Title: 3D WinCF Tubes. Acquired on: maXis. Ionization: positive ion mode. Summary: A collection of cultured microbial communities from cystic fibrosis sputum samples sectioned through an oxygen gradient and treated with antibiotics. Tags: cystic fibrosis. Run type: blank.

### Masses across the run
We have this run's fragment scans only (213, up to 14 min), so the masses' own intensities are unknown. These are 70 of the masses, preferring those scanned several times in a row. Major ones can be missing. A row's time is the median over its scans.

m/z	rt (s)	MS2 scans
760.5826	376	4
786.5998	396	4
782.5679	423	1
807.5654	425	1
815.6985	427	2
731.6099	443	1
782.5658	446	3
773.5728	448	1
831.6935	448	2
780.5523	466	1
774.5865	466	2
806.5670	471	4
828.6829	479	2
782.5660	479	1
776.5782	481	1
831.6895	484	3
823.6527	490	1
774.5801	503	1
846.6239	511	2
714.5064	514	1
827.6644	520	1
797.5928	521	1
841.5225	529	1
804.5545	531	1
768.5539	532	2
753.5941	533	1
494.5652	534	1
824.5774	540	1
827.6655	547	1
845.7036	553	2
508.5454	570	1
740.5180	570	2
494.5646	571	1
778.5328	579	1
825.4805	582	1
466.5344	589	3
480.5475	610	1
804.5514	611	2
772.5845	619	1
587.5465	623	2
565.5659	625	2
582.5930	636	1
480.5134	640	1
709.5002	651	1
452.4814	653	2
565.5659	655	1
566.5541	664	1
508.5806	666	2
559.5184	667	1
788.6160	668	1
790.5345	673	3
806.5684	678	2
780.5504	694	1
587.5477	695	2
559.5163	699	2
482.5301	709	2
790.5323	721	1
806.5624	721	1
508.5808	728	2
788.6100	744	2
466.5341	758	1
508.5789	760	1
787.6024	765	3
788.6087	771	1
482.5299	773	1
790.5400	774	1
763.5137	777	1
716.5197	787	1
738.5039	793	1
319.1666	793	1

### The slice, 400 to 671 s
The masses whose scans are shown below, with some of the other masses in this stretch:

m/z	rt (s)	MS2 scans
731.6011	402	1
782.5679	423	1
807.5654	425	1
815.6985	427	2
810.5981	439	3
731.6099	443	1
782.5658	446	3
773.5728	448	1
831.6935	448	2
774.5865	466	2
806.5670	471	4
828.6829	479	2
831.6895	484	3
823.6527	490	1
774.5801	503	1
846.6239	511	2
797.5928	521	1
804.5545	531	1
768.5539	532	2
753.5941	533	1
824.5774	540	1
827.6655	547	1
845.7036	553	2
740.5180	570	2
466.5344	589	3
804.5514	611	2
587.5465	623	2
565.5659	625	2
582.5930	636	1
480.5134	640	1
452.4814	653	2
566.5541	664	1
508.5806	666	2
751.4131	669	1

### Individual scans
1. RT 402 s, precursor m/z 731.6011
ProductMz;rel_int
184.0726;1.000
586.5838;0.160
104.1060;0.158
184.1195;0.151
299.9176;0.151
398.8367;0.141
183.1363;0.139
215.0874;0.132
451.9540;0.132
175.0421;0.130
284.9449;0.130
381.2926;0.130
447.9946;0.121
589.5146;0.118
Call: Composition C41H84N2O6P+; not identified further. A better scan would help confirm this.

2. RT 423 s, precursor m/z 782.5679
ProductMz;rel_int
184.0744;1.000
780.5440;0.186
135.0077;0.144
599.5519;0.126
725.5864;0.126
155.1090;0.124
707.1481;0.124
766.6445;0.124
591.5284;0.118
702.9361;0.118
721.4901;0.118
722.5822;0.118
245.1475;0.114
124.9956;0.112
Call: Probably PC 36:4, C44H80NO8P, as [M+H]+.

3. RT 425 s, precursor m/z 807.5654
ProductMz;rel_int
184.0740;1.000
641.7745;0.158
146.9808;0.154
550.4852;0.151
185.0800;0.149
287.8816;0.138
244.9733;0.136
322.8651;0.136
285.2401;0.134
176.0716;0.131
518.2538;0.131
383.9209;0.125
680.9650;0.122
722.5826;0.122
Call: Ion formula probably C45H80N2O8P+.
Peak assignments: 285.2401 C17H33O3+

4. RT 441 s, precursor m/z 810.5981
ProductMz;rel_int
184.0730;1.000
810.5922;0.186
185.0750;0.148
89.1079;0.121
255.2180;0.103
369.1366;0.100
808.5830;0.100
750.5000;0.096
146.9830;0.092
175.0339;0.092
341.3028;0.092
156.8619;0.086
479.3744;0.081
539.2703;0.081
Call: Probably PC 38:4, C46H84NO8P, as [M+H]+. (p = 0.74).
Peak assignments: 146.9830 C4H4O4P+ | 341.3028 C21H41O3+ | 479.3744 C29H51O5+ | 810.5922 C46H85NO8P+ precursor

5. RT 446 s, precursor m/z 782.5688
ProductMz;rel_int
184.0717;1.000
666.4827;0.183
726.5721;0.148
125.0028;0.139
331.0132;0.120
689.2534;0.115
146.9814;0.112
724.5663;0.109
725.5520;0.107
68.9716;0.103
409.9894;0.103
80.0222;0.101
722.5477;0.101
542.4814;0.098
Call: Probably PC 36:4, C44H80NO8P, as [M+H]+. (p = 0.90).
Peak assignments: 666.4827 C38H69NO6P+ (C6H12O2 lost) | 722.5477 C42H77NO6P+ (C2H4O2 lost) | 726.5721 C42H81NO6P+ (C2O2 lost)

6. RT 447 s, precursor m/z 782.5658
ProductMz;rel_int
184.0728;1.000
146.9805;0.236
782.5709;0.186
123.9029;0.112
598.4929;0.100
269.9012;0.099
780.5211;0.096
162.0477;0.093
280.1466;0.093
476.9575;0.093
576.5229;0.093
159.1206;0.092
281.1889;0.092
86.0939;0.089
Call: Probably PC 36:4, C44H80NO8P, as [M+H]+. (p = 0.88)

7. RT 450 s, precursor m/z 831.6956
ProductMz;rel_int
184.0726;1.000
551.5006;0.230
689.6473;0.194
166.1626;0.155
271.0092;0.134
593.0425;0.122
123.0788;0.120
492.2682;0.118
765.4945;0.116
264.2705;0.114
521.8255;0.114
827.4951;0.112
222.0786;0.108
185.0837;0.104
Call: Ion formula probably C47H96N2O7P+. (p = 0.74).
Peak assignments: 123.0788 C8H11O+

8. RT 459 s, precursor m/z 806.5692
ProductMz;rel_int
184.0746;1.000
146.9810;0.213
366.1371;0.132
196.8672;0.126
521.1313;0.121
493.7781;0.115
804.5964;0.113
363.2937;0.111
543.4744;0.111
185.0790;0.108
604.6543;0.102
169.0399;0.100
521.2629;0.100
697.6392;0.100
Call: Probably PC 38:6, C46H80NO8P, as [M+H]+. (p = 0.74).
Peak assignments: 521.2629 C28H42O7P+ | 543.4744 C36H63O3+

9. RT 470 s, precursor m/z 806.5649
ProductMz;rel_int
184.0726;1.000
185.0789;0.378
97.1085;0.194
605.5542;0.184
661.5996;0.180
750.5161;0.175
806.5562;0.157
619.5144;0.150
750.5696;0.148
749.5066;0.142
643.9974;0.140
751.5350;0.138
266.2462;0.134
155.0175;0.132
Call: Probably PC 38:6, C46H80NO8P, as [M+H]+. (p = 0.74).
Peak assignments: 266.2462 C17H32NO+ | 749.5066 C43H74O8P+ (C3H7N lost)

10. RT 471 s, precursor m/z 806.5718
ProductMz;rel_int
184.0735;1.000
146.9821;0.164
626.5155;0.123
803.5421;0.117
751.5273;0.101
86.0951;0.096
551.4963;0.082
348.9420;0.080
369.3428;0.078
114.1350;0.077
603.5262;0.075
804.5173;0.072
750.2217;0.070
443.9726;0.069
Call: Probably PC 38:6, C46H80NO8P, as [M+H]+. (p = 0.74).
Peak assignments: 86.0951 C5H12N+ | 626.5155 C40H68NO4+ (C6H13O4P lost) | 751.5273 C43H76O8P+ (C3H5N lost)

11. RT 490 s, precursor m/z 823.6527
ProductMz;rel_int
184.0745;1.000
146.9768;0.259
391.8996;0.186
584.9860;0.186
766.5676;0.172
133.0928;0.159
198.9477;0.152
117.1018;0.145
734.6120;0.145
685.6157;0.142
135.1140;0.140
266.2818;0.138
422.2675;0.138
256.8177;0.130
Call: Fragments with one fitting formula: 117.1018 C5H13N2O+.

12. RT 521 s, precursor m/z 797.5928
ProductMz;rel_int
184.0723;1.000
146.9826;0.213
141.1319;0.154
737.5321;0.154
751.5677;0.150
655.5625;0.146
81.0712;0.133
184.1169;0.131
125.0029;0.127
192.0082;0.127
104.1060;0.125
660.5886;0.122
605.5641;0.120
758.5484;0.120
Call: Fragments with one fitting formula: 104.1060 C5H14NO+.

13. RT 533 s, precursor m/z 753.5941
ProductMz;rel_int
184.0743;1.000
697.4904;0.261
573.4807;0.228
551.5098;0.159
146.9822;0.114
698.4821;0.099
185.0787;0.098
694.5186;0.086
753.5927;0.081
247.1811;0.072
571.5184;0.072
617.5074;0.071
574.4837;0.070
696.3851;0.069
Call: Ion formula probably C43H82N2O6P+. (p = 0.57).
Peak assignments: 551.5098 C34H67N2O3+ | 694.5186 C40H73NO6P+ (C3H9N lost) | 753.5927 C43H82N2O6P+ precursor

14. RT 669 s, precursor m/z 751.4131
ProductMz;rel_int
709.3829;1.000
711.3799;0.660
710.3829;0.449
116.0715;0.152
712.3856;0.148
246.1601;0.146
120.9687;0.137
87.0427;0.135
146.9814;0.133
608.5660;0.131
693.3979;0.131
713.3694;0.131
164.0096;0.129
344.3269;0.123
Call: Fragments with one fitting formula: 116.0715 C5H10NO2+, 87.0427 C4H7O2+.

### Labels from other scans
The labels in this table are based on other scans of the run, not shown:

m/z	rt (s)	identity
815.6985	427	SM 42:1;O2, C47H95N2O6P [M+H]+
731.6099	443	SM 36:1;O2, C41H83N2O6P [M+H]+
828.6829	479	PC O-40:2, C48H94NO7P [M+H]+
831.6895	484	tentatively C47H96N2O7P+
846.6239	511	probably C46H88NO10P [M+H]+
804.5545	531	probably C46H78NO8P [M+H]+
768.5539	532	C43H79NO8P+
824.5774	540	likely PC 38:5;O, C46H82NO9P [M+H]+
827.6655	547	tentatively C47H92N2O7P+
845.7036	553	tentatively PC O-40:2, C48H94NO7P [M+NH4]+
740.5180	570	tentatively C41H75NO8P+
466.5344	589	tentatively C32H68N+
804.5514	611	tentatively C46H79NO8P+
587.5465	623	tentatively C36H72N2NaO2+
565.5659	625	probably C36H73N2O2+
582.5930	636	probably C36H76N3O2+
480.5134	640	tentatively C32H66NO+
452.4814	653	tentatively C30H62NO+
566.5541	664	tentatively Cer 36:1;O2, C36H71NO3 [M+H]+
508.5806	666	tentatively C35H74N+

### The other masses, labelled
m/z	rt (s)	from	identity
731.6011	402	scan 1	probably C41H84N2O6P+
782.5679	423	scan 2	likely PC 36:4, C44H80NO8P [M+H]+
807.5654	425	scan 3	tentatively C45H80N2O8P+
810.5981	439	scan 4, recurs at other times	likely PC 38:4, C46H84NO8P [M+H]+ (perhaps background, or a peak's tail)
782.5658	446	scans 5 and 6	likely PC 36:4, C44H80NO8P [M+H]+
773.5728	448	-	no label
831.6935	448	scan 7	tentatively C47H96N2O7P+
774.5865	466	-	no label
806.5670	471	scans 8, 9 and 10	likely PC 38:6, C46H80NO8P [M+H]+
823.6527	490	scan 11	no label
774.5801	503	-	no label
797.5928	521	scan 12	no label
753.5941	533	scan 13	tentatively C43H82N2O6P+
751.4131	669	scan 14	no label